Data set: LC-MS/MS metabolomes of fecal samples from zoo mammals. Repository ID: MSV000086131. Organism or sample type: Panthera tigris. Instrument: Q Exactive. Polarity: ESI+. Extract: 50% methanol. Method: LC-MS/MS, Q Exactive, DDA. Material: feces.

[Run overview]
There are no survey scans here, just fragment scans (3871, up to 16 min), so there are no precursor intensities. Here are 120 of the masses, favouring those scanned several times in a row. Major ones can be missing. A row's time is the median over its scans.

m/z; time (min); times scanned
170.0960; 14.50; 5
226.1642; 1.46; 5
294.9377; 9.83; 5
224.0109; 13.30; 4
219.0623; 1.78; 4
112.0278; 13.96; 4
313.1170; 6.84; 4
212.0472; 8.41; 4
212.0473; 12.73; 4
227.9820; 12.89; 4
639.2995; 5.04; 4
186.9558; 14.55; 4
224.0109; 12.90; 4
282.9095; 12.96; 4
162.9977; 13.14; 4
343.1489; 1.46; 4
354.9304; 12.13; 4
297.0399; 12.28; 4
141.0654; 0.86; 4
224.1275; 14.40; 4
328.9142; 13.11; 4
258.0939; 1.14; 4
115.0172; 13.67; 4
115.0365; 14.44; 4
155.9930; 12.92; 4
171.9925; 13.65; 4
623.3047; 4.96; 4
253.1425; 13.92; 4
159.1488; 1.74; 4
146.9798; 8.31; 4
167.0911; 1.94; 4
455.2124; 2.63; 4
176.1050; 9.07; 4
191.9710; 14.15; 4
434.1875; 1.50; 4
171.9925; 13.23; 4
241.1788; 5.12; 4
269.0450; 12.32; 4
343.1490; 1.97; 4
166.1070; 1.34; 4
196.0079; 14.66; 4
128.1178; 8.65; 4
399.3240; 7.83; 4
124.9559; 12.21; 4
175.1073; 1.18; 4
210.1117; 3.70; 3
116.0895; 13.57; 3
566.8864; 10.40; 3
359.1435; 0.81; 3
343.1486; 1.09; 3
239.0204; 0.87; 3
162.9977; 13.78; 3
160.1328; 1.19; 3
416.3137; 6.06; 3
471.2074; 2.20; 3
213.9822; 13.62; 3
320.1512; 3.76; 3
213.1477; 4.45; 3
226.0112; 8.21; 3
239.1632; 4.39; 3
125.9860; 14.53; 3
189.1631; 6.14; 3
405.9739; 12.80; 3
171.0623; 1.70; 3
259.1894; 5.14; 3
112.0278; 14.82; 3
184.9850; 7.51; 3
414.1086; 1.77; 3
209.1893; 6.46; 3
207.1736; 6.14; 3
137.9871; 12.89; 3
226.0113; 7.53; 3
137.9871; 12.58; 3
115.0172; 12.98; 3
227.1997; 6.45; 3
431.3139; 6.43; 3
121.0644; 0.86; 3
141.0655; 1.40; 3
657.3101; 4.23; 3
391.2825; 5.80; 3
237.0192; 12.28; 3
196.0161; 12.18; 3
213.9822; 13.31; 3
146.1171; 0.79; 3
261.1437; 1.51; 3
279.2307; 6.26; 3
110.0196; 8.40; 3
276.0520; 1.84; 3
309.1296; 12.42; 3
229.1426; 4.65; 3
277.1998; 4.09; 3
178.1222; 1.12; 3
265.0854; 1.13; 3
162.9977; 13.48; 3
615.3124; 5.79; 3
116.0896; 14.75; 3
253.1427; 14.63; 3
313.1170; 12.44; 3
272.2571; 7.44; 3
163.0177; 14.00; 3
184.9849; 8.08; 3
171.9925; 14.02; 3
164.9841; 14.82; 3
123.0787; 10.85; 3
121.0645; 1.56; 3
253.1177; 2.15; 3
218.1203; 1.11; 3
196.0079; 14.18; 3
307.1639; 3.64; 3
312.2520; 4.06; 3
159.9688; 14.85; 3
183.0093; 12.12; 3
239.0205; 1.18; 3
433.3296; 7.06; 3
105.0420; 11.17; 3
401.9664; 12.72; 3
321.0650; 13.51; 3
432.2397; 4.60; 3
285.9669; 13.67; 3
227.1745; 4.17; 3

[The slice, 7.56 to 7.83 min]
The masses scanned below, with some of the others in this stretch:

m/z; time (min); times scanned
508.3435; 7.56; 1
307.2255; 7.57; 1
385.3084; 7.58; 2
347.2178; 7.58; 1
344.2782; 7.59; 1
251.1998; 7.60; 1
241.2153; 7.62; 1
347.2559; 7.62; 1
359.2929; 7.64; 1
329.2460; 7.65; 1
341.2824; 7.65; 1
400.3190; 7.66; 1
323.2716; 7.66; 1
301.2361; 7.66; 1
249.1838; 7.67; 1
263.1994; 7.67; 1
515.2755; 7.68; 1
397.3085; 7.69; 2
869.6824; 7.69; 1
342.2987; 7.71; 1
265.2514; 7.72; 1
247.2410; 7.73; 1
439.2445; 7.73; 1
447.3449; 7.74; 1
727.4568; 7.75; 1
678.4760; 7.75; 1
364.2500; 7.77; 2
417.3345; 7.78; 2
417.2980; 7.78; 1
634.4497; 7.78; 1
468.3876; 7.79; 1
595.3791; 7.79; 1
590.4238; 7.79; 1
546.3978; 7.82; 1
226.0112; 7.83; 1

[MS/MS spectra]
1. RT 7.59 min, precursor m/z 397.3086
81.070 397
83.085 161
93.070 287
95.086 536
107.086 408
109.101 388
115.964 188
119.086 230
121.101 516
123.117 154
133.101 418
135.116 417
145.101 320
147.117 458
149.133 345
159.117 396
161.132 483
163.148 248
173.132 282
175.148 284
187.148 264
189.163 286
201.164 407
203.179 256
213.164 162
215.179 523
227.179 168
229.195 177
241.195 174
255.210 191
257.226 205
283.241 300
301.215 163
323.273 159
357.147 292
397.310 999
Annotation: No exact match. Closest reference: a known compound, CC(CCC(O)C(C)C(=O)O)C1CCC2C3C(O)CC4CC(O)CCC4(C)C3CCC12C ([M+H-2H2O]+ 415.3207), shifted by -18.0106 (-H2O). Ion formula C27H41O2+. The formula is firmer than the structure.
Assigned peaks: 397.310 C27H41O2+ (precursor) | 323.273 C24H35+ (loss of C3H6O2) | 283.241 C21H31+ | 257.226 C19H29+ | 255.210 C19H27+ | 241.195 C18H25+ | 229.195 C17H25+ | 227.179 C17H23+ | 215.179 C16H23+ | 213.164 C16H21+ | 203.179 C15H23+ | 201.164 C15H21+ | 189.163 C14H21+ | 187.148 C14H19+ | 175.148 C13H19+ | 173.132 C13H17+ | 163.148 C12H19+ | 161.132 C12H17+ | 159.117 C12H15+ | 149.133 C11H17+ | 147.117 C11H15+ | 145.101 C11H13+ | 135.116 C10H15+ | 133.101 C10H13+ | 123.117 C9H15+ | 121.101 C9H13+ | 119.086 C9H11+ | 109.101 C8H13+ | 107.086 C8H11+ | 95.086 C7H11+ | 93.070 C7H9+

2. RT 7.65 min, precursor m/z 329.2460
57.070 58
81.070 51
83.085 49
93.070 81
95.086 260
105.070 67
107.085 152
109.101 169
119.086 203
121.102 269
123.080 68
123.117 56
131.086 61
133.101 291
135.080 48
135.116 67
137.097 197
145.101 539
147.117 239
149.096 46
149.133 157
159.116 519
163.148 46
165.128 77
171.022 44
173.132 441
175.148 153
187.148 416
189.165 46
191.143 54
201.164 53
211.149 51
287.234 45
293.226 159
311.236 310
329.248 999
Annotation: The ion is C22H33O2+.
Assigned peaks: 329.248 C22H33O2+ (precursor) | 311.236 C22H31O+ (loss of H2O) | 293.226 C22H29+ (loss of 2 H2O) | 211.149 C16H19+ | 201.164 C15H21+ | 191.143 C13H19O+ | 187.148 C14H19+ | 175.148 C13H19+ | 173.132 C13H17+ | 165.128 C11H17O+ | 163.148 C12H19+ | 159.116 C12H15+ | 149.133 C11H17+ | 149.096 C10H13O+ | 147.117 C11H15+ | 145.101 C11H13+ | 137.097 C9H13O+ | 135.116 C10H15+ | 135.080 C9H11O+ | 133.101 C10H13+ | 131.086 C10H11+ | 123.117 C9H15+ | 123.080 C8H11O+ | 121.102 C9H13+ | 119.086 C9H11+ | 109.101 C8H13+ | 107.085 C8H11+ | 105.070 C8H9+ | 95.086 C7H11+ | 93.070 C7H9+ | 83.085 C6H11+ | 81.070 C6H9+ | 57.070 C4H9+

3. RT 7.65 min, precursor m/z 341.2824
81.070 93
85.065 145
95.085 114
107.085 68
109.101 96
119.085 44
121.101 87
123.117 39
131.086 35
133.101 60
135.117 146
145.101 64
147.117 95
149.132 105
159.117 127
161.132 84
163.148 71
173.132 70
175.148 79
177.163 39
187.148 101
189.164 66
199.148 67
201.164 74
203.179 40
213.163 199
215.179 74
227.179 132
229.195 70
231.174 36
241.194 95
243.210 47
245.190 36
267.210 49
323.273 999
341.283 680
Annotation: The ion is C24H37O+. Likely class: Steroids and steroid derivatives.
Assigned peaks: 341.283 C24H37O+ (precursor) | 323.273 C24H35+ (loss of H2O) | 267.210 C20H27+ (loss of C4H10O) | 243.210 C18H27+ (loss of C6H10O) | 241.194 C18H25+ | 229.195 C17H25+ | 227.179 C17H23+ | 215.179 C16H23+ | 213.163 C16H21+ | 201.164 C15H21+ | 199.148 C15H19+ | 189.164 C14H21+ | 187.148 C14H19+ | 175.148 C13H19+ | 173.132 C13H17+ | 163.148 C12H19+ | 161.132 C12H17+ | 159.117 C12H15+ | 149.132 C11H17+ | 147.117 C11H15+ | 145.101 C11H13+ | 135.117 C10H15+ | 133.101 C10H13+ | 121.101 C9H13+ | 119.085 C9H11+ | 109.101 C8H13+ | 107.085 C8H11+ | 95.085 C7H11+ | 85.065 C5H9O+ | 81.070 C6H9+

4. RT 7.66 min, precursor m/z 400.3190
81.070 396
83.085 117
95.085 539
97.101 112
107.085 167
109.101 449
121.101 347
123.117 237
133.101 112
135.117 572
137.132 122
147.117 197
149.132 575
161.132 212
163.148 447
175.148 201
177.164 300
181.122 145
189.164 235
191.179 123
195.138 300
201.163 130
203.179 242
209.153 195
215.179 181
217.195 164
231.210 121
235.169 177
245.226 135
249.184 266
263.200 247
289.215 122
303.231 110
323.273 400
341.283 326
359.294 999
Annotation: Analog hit: a known compound | CC(CCC(=O)O)C1CCC2C3CCC4CC(NCC(=O)O)CCC4(C)C3CCC12C | [M+H]+ | delta -34.0055 | -H2O2. That gives C26H41NO2 ([M+H]+). Likely change: H2O2 fewer. The link is tentative.
Assigned peaks: 359.294 C24H39O2+ (loss of C2H3N) | 341.283 C24H37O+ (loss of C2H5NO) | 323.273 C24H35+ (loss of C2H7NO2) | 303.231 C20H31O2+ (loss of C6H11N) | 263.200 C17H27O2+ | 249.184 C16H25O2+ | 245.226 C18H29+ | 235.169 C15H23O2+ | 231.210 C17H27+ | 217.195 C16H25+ | 215.179 C16H23+ | 209.153 C13H21O2+ | 203.179 C15H23+ | 201.163 C15H21+ | 195.138 C12H19O2+ | 191.179 C14H23+ | 189.164 C14H21+ | 181.122 C11H17O2+ | 177.164 C13H21+ | 175.148 C13H19+ | 163.148 C12H19+ | 161.132 C12H17+ | 149.132 C11H17+ | 147.117 C11H15+ | 137.132 C10H17+ | 135.117 C10H15+ | 133.101 C10H13+ | 123.117 C9H15+ | 121.101 C9H13+ | 109.101 C8H13+ | 107.085 C8H11+ | 95.085 C7H11+ | 83.085 C6H11+ | 81.070 C6H9+

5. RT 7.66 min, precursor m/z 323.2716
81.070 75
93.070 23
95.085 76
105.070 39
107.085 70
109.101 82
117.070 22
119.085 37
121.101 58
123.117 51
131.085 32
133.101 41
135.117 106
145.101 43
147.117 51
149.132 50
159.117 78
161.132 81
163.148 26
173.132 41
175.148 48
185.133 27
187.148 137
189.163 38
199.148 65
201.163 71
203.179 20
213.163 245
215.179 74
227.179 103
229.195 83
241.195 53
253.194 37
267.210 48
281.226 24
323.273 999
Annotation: The ion is C24H35+.
Assigned peaks: 323.273 C24H35+ (precursor) | 281.226 C21H29+ (loss of C3H6) | 267.210 C20H27+ (loss of C4H8) | 253.194 C19H25+ (loss of C5H10) | 241.195 C18H25+ (loss of C6H10) | 229.195 C17H25+ (loss of C7H10) | 227.179 C17H23+ (loss of C7H12) | 215.179 C16H23+ | 213.163 C16H21+ | 203.179 C15H23+ | 201.163 C15H21+ | 199.148 C15H19+ | 189.163 C14H21+ | 187.148 C14H19+ | 185.133 C14H17+ | 175.148 C13H19+ | 173.132 C13H17+ | 163.148 C12H19+ | 161.132 C12H17+ | 159.117 C12H15+ | 149.132 C11H17+ | 147.117 C11H15+ | 145.101 C11H13+ | 135.117 C10H15+ | 133.101 C10H13+ | 131.085 C10H11+ | 123.117 C9H15+ | 121.101 C9H13+ | 119.085 C9H11+ | 117.070 C9H9+ | 109.101 C8H13+ | 107.085 C8H11+ | 105.070 C8H9+ | 95.085 C7H11+ | 93.070 C7H9+ | 81.070 C6H9+

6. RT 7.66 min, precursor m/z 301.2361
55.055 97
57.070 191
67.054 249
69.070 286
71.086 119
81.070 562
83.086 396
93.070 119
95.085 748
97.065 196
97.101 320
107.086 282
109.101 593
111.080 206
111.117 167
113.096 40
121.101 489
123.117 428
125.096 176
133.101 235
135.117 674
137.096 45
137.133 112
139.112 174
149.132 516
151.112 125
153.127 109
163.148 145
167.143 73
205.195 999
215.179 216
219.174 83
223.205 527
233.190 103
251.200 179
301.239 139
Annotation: Ion C17H33O4+, likely [M+H]+ of C17H32O4; structure open.
Assigned peaks: 301.239 C17H33O4+ (precursor) | 251.200 C16H27O2+ | 233.190 C16H25O+ | 223.205 C15H27O+ (loss of C2H6O3) | 219.174 C15H23O+ | 215.179 C16H23+ | 205.195 C15H25+ | 167.143 C11H19O+ | 163.148 C12H19+ | 153.127 C10H17O+ | 151.112 C10H15O+ | 149.132 C11H17+ | 139.112 C9H15O+ | 137.133 C10H17+ | 137.096 C9H13O+ | 135.117 C10H15+ | 133.101 C10H13+ | 125.096 C8H13O+ | 123.117 C9H15+ | 121.101 C9H13+ | 111.117 C8H15+ | 111.080 C7H11O+ | 109.101 C8H13+ | 107.086 C8H11+ | 97.101 C7H13+ | 97.065 C6H9O+ | 95.085 C7H11+ | 93.070 C7H9+ | 83.086 C6H11+ | 81.070 C6H9+ | 71.086 C5H11+ | 69.070 C5H9+ | 67.054 C5H7+ | 57.070 C4H9+ | 55.055 C4H7+

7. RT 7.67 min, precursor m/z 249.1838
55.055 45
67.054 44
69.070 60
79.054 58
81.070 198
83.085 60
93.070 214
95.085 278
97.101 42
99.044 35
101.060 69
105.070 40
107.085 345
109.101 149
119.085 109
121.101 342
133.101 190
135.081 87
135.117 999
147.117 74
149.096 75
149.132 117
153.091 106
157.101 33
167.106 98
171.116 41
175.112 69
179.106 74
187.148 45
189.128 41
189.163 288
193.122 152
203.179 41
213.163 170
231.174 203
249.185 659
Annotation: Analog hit: FA 18:3;O | [M+H-H2O]+ | delta -28.0313 | -C2H4. Ion formula C16H25O2+. The formula is firmer than the structure.
Assigned peaks: 249.185 C16H25O2+ (precursor) | 231.174 C16H23O+ (loss of H2O) | 213.163 C16H21+ (loss of 2 H2O) | 203.179 C15H23+ (loss of CH2O2) | 193.122 C12H17O2+ (loss of C4H8) | 189.163 C14H21+ (loss of C2H4O2) | 179.106 C11H15O2+ (loss of C5H10) | 175.112 C12H15O+ (loss of C4H10O) | 171.116 C13H15+ | 167.106 C10H15O2+ (loss of C6H10) | 153.091 C9H13O2+ (loss of C7H12) | 149.132 C11H17+ | 149.096 C10H13O+ | 147.117 C11H15+ | 135.117 C10H15+ | 135.081 C9H11O+ | 133.101 C10H13+ | 121.101 C9H13+ | 119.085 C9H11+ | 109.101 C8H13+ | 107.085 C8H11+ | 105.070 C8H9+ | 97.101 C7H13+ | 95.085 C7H11+ | 93.070 C7H9+ | 83.085 C6H11+ | 81.070 C6H9+ | 79.054 C6H7+ | 69.070 C5H9+ | 67.054 C5H7+ | 55.055 C4H7+

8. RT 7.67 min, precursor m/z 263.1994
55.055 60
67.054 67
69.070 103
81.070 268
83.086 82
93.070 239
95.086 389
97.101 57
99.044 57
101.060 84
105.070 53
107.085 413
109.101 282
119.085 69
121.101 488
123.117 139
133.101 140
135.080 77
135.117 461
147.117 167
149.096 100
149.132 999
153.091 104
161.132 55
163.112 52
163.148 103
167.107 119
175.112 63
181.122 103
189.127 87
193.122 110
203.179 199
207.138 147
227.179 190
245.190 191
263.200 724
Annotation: The ion is C17H27O2+.
Assigned peaks: 263.200 C17H27O2+ (precursor) | 245.190 C17H25O+ (loss of H2O) | 227.179 C17H23+ (loss of 2 H2O) | 207.138 C13H19O2+ (loss of C4H8) | 203.179 C15H23+ (loss of C2H4O2) | 193.122 C12H17O2+ (loss of C5H10) | 189.127 C13H17O+ (loss of C4H10O) | 181.122 C11H17O2+ (loss of C6H10) | 175.112 C12H15O+ (loss of C5H12O) | 167.107 C10H15O2+ (loss of C7H12) | 163.148 C12H19+ | 163.112 C11H15O+ | 161.132 C12H17+ | 153.091 C9H13O2+ | 149.132 C11H17+ | 149.096 C10H13O+ | 147.117 C11H15+ | 135.117 C10H15+ | 135.080 C9H11O+ | 133.101 C10H13+ | 123.117 C9H15+ | 121.101 C9H13+ | 119.085 C9H11+ | 109.101 C8H13+ | 107.085 C8H11+ | 105.070 C8H9+ | 101.060 C5H9O2+ | 99.044 C5H7O2+ | 97.101 C7H13+ | 95.086 C7H11+ | 93.070 C7H9+ | 83.086 C6H11+ | 81.070 C6H9+ | 69.070 C5H9+ | 67.054 C5H7+ | 55.055 C4H7+

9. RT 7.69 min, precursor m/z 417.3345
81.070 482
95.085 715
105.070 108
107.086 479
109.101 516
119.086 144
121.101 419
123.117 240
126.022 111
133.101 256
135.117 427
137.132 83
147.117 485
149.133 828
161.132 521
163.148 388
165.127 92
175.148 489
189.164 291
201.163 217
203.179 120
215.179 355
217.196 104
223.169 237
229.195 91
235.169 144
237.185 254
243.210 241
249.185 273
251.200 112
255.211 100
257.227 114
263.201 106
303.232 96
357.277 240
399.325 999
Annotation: The ion is C27H45O3+. Likely class: Steroids and steroid derivatives.
Possible structures (probability): 3beta,7beta-Dihydroxy-5beta-cholestan-26-oic acid, CC(CCCC(C)C1CCC2C3C(O)CC4CC(O)CCC4(C)C3CCC12C)C(=O)O as [M+H-H2O]+: 15% | 3beta,12alpha-Dihydroxy-5beta-cholestan-26-oic acid, CC(CCCC(C)C1CCC2C3CCC4CC(O)CCC4(C)C3CC(O)C12C)C(=O)O as [M+H-H2O]+: 5% | 3-hydroxy-5-cholestenoic acid, CC(CCCC(C)C1CCC2C3CC=C4CC(O)CCC4(C)C3CCC12C)C(=O)O as [M+H]+: 4% | none of these: 76%
Assigned peaks: 399.325 C27H43O2+ (loss of H2O) | 303.232 C20H31O2+ | 263.201 C17H27O2+ | 257.227 C19H29+ | 255.211 C19H27+ | 251.200 C16H27O2+ | 249.185 C16H25O2+ | 243.210 C18H27+ | 237.185 C15H25O2+ | 235.169 C15H23O2+ | 229.195 C17H25+ | 223.169 C14H23O2+ | 217.196 C16H25+ | 215.179 C16H23+ | 203.179 C15H23+ | 201.163 C15H21+ | 189.164 C14H21+ | 175.148 C13H19+ | 165.127 C11H17O+ | 163.148 C12H19+ | 161.132 C12H17+ | 149.133 C11H17+ | 147.117 C11H15+ | 137.132 C10H17+ | 135.117 C10H15+ | 133.101 C10H13+ | 123.117 C9H15+ | 121.101 C9H13+ | 119.086 C9H11+ | 109.101 C8H13+ | 107.086 C8H11+ | 105.070 C8H9+ | 95.085 C7H11+ | 81.070 C6H9+

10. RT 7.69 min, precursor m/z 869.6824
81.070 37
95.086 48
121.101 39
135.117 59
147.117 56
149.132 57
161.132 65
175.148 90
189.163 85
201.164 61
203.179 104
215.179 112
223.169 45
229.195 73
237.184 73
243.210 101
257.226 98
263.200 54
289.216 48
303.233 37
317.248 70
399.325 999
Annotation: Best ion formula, uncertain: C54H93O8+. Likely class: Steroids and steroid derivatives.
Assigned peaks: 399.325 C27H43O2+ | 317.248 C21H33O2+ | 289.216 C19H29O2+ | 263.200 C17H27O2+ | 257.226 C19H29+ | 243.210 C18H27+ | 237.184 C15H25O2+ | 229.195 C17H25+ | 223.169 C14H23O2+ | 215.179 C16H23+ | 203.179 C15H23+ | 201.164 C15H21+ | 189.163 C14H21+ | 175.148 C13H19+ | 161.132 C12H17+ | 149.132 C11H17+ | 147.117 C11H15+ | 135.117 C10H15+ | 95.086 C7H11+

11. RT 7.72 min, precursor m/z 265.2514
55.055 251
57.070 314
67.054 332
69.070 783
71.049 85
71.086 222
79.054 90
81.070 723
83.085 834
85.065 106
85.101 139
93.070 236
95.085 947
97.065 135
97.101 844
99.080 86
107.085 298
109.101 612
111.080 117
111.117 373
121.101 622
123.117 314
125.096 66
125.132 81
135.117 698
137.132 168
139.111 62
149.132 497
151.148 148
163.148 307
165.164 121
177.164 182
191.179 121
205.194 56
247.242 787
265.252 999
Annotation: Lipid FA 18:1 (C18H34O2, [M+H-H2O]+), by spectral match. Double-bond position and branching are not determined.
Assigned peaks: 265.252 C18H33O+ (precursor) | 247.242 C18H31+ (loss of H2O) | 191.179 C14H23+ (loss of C4H10O) | 177.164 C13H21+ (loss of C5H12O) | 165.164 C12H21+ | 163.148 C12H19+ | 151.148 C11H19+ | 149.132 C11H17+ | 139.111 C9H15O+ | 137.132 C10H17+ | 135.117 C10H15+ | 125.132 C9H17+ | 125.096 C8H13O+ | 123.117 C9H15+ | 121.101 C9H13+ | 111.117 C8H15+ | 111.080 C7H11O+ | 109.101 C8H13+ | 107.085 C8H11+ | 99.080 C6H11O+ | 97.101 C7H13+ | 97.065 C6H9O+ | 95.085 C7H11+ | 93.070 C7H9+ | 85.101 C6H13+ | 85.065 C5H9O+ | 83.085 C6H11+ | 81.070 C6H9+ | 79.054 C6H7+ | 71.086 C5H11+ | 71.049 C4H7O+ | 69.070 C5H9+ | 67.054 C5H7+ | 57.070 C4H9+ | 55.055 C4H7+

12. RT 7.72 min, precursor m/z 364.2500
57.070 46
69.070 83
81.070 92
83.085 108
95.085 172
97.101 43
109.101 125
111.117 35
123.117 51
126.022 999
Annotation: [M+H]+ of Tau-C16:0 (C18H37NO4S); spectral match. CCCCCCCCCCCCCCCC(=O)NCCS(=O)(=O)O The spectrum does not place double bonds or branches. Compound class: Lipids and lipid-like molecules / Fatty Acyls.
Assigned peaks: 126.022 C2H8NO3S+ | 123.117 C9H15+ | 109.101 C8H13+ | 97.101 C7H13+ | 95.085 C7H11+ | 83.085 C6H11+ | 81.070 C6H9+ | 69.070 C5H9+ | 57.070 C4H9+

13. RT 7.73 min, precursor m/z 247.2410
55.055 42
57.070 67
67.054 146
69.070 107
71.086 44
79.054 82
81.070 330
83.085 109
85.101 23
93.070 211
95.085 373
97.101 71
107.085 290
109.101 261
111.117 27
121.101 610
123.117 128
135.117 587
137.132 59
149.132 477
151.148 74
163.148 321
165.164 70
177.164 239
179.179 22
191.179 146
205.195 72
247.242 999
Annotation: Comes out with scan 11, and together they fit one molecule, C18H34O2, as [M+H-H2O]+ there and [M+H-2H2O]+ here. That would make the ion C18H31+.
Assigned peaks: 247.242 C18H31+ (precursor) | 205.195 C15H25+ (loss of C3H6) | 191.179 C14H23+ (loss of C4H8) | 177.164 C13H21+ (loss of C5H10) | 165.164 C12H21+ (loss of C6H10) | 163.148 C12H19+ (loss of C6H12) | 151.148 C11H19+ (loss of C7H12) | 149.132 C11H17+ (loss of C7H14) | 137.132 C10H17+ | 135.117 C10H15+ | 123.117 C9H15+ | 121.101 C9H13+ | 111.117 C8H15+ | 109.101 C8H13+ | 107.085 C8H11+ | 97.101 C7H13+ | 95.085 C7H11+ | 93.070 C7H9+ | 83.085 C6H11+ | 81.070 C6H9+ | 79.054 C6H7+ | 71.086 C5H11+ | 69.070 C5H9+ | 67.054 C5H7+ | 57.070 C4H9+ | 55.055 C4H7+

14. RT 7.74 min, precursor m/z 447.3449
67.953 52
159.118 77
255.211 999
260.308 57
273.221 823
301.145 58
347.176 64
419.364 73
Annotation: Ion C28H47O4+, likely [M+H]+ of C28H46O4; structure open.
Possible structures for C28H46O4 [M+H]+ (probability): CC1C2C(CC3C4CCC5CC(O)CCC5(C)C4CCC32C)OC12CCC(C)(CO)CO2 (in silico): 14% | COC1CCC2(C)C(CCC3C2CCC2(C)C3CC3OC4(OCC(C)CC4O)C(C)C32)C1: 7% | COCC1C2C(CC3C4CC(O)C5CCCCC5(C)C4CCC32C)OC12CCC(C)CO2: 5% | COCC1C2C(CC3C4CCC5(O)CCCCC5(C)C4CCC32C)OC12CCC(C)CO2: 3% | none of these: 71%
Assigned peaks: 273.221 C19H29O+ | 255.211 C19H27+

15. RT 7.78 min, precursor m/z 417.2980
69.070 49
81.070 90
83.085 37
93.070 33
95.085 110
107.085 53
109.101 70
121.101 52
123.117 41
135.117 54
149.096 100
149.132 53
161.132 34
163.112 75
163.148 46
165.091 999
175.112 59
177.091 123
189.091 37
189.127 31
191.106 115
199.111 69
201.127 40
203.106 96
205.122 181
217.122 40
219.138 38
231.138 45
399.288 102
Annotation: The ion is C26H41O4+.
Assigned peaks: 399.288 C26H39O3+ (loss of H2O) | 231.138 C15H19O2+ | 217.122 C14H17O2+ | 205.122 C13H17O2+ | 203.106 C13H15O2+ | 201.127 C14H17O+ | 199.111 C14H15O+ | 191.106 C12H15O2+ | 177.091 C11H13O2+ | 175.112 C12H15O+ | 165.091 C10H13O2+ | 163.148 C12H19+ | 163.112 C11H15O+ | 149.132 C11H17+ | 149.096 C10H13O+ | 135.117 C10H15+ | 123.117 C9H15+ | 121.101 C9H13+ | 109.101 C8H13+ | 107.085 C8H11+ | 95.085 C7H11+ | 81.070 C6H9+ | 69.070 C5H9+

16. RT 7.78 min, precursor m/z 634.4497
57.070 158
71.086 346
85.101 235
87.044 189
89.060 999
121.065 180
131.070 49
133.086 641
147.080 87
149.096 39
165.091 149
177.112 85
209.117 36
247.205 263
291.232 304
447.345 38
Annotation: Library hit: Nonoxynol-9; C33H60O10; [M+NH4]+; CCCCCCCCCc1ccc(OCCOCCOCCOCCOCCOCCOCCOCCOCCO)cc1. Belongs to Phenol ethers.
Assigned peaks: 291.232 C19H31O2+ | 247.205 C17H27O+ | 209.117 C12H17O3+ | 177.112 C8H17O4+ | 165.091 C10H13O2+ | 149.096 C10H13O+ | 147.080 C10H11O+ | 133.086 C6H13O3+ | 131.070 C6H11O3+ | 121.065 C8H9O+ | 89.060 C4H9O2+ | 87.044 C4H7O2+ | 85.101 C6H13+ | 71.086 C5H11+ | 57.070 C4H9+

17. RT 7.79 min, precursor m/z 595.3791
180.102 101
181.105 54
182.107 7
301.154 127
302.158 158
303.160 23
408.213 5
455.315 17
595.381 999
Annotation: The ion is C31H56NaO9+. Another ion of the same compound would help confirm this.

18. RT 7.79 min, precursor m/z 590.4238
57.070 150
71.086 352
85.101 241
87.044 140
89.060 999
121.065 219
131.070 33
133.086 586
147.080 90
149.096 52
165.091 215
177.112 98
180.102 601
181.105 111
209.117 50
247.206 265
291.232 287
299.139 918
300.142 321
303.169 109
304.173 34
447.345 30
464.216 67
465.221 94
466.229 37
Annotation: The ion is C31H60NO9+. Likely class: Phenol ethers.
Assigned peaks: 291.232 C19H31O2+ | 247.206 C17H27O+ | 209.117 C12H17O3+ | 180.102 C10H14NO2+ | 165.091 C10H13O2+ | 149.096 C10H13O+ | 147.080 C10H11O+ | 121.065 C8H9O+ | 87.044 C4H7O2+ | 85.101 C6H13+ | 71.086 C5H11+ | 57.070 C4H9+

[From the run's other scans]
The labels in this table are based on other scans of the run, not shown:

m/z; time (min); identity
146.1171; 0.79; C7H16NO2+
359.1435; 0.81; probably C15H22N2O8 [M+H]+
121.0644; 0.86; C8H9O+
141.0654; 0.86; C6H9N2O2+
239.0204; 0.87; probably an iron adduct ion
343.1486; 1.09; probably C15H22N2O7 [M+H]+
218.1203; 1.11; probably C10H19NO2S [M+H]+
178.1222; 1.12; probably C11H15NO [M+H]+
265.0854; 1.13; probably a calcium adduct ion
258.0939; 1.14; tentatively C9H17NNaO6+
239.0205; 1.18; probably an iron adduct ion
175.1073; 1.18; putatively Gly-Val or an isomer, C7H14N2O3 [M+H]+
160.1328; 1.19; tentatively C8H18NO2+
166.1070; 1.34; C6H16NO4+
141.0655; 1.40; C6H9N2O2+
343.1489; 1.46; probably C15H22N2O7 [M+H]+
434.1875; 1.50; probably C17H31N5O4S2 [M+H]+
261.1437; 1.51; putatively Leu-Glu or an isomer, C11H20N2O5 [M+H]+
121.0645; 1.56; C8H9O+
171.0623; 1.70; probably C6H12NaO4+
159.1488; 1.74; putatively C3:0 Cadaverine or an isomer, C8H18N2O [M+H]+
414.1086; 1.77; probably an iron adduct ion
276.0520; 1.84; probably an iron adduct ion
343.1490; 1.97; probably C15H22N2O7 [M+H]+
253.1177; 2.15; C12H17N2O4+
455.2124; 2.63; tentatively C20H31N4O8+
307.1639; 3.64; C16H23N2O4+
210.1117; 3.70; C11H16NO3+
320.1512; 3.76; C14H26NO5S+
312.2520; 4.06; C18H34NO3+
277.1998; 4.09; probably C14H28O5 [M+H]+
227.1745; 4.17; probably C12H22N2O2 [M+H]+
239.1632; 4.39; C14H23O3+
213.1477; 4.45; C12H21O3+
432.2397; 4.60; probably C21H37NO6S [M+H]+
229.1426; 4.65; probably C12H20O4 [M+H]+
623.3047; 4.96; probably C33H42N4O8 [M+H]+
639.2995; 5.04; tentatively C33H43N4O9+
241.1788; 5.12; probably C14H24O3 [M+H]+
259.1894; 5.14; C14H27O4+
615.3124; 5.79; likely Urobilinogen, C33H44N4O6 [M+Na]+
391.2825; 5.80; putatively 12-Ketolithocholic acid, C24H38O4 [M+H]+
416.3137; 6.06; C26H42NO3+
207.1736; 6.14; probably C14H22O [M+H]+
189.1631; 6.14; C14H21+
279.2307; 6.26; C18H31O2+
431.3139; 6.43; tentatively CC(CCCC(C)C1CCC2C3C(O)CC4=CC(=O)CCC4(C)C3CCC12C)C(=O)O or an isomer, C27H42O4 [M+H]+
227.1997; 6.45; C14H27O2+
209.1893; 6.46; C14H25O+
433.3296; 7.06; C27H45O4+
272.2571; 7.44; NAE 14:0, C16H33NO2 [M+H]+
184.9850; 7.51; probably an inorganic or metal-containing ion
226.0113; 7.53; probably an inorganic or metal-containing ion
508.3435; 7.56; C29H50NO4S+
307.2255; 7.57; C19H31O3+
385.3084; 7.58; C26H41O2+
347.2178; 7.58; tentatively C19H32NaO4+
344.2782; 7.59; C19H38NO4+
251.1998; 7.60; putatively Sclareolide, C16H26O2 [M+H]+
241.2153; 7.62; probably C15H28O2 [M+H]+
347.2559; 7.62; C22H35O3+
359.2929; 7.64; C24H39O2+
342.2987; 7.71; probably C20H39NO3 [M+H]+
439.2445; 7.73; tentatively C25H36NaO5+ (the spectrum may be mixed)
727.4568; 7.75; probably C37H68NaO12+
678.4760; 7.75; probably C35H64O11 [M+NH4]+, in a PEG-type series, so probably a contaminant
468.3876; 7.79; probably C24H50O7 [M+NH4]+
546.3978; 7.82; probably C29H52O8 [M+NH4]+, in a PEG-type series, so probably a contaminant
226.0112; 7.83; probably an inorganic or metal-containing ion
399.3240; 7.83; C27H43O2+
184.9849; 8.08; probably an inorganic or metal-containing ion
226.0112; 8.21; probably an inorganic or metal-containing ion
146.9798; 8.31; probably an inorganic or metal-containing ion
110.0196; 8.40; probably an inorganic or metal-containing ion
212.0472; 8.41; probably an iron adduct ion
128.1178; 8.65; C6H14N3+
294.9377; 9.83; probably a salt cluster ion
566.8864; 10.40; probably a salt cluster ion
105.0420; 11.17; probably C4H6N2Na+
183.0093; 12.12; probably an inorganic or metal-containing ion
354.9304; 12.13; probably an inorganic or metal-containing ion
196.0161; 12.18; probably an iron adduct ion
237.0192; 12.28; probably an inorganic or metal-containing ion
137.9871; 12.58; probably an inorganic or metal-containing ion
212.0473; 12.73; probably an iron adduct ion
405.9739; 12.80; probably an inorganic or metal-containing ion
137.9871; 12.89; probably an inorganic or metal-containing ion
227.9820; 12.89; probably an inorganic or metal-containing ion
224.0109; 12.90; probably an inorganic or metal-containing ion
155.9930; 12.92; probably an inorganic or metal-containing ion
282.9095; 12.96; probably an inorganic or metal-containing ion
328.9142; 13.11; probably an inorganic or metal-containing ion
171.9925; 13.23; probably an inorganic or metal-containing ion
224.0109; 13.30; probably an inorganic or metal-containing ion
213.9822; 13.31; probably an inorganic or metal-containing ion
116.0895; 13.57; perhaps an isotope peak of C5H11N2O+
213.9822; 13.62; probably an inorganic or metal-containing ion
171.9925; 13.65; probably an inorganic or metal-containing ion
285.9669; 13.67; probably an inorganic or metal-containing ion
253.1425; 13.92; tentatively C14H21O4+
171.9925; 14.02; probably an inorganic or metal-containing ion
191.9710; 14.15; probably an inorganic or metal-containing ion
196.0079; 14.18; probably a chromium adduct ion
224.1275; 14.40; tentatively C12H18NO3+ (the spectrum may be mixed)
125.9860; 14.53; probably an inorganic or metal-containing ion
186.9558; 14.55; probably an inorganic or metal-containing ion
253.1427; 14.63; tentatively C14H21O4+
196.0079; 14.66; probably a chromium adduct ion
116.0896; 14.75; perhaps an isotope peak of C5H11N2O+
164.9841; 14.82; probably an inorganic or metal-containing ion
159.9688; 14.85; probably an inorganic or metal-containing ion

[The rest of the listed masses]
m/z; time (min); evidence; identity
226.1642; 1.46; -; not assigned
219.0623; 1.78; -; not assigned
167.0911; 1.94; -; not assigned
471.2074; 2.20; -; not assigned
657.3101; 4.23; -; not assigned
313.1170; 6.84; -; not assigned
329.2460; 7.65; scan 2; C22H33O2+
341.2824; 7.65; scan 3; C24H37O+
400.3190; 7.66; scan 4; probably C26H41NO2 [M+H]+
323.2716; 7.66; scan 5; C24H35+
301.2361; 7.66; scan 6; probably C17H32O4 [M+H]+
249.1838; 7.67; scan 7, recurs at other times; C16H25O2+ (perhaps background, or a peak's tail)
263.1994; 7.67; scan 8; C17H27O2+
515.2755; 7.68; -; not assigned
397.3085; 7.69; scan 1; C27H41O2+
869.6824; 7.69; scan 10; tentatively C54H93O8+
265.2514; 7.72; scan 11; putatively FA 18:1, C18H34O2 [M+H-H2O]+
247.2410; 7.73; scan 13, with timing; probably [M+H-2H2O]+ of the molecule that gives 265.2514 (putatively FA 18:1)
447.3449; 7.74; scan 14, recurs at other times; probably C28H46O4 [M+H]+ (perhaps background, or a peak's tail)
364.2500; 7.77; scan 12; putatively Tau-C16:0 or an isomer, C18H37NO4S [M+H]+
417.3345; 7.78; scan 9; C27H45O3+
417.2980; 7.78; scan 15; C26H41O4+
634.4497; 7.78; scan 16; putatively Nonoxynol-9, C33H60O10 [M+NH4]+, usually a lab contaminant
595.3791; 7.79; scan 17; probably C31H56NaO9+
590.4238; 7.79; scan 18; C31H60NO9+, in a PEG-type series, so probably a contaminant
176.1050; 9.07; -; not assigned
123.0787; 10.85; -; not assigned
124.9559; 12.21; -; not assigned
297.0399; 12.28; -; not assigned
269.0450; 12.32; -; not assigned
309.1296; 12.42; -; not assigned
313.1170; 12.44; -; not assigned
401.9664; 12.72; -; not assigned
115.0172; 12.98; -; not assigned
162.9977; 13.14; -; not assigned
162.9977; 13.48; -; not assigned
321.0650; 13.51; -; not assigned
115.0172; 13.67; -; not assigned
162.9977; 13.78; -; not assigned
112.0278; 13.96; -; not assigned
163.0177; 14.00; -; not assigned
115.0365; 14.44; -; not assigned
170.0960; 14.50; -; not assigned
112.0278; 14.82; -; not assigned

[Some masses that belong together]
- At 7.72 min, 2 masses probably come from one molecule, putatively FA 18:1 (C18H34O2): 265.2514 [M+H-H2O]+ and 247.2410 [M+H-2H2O]+.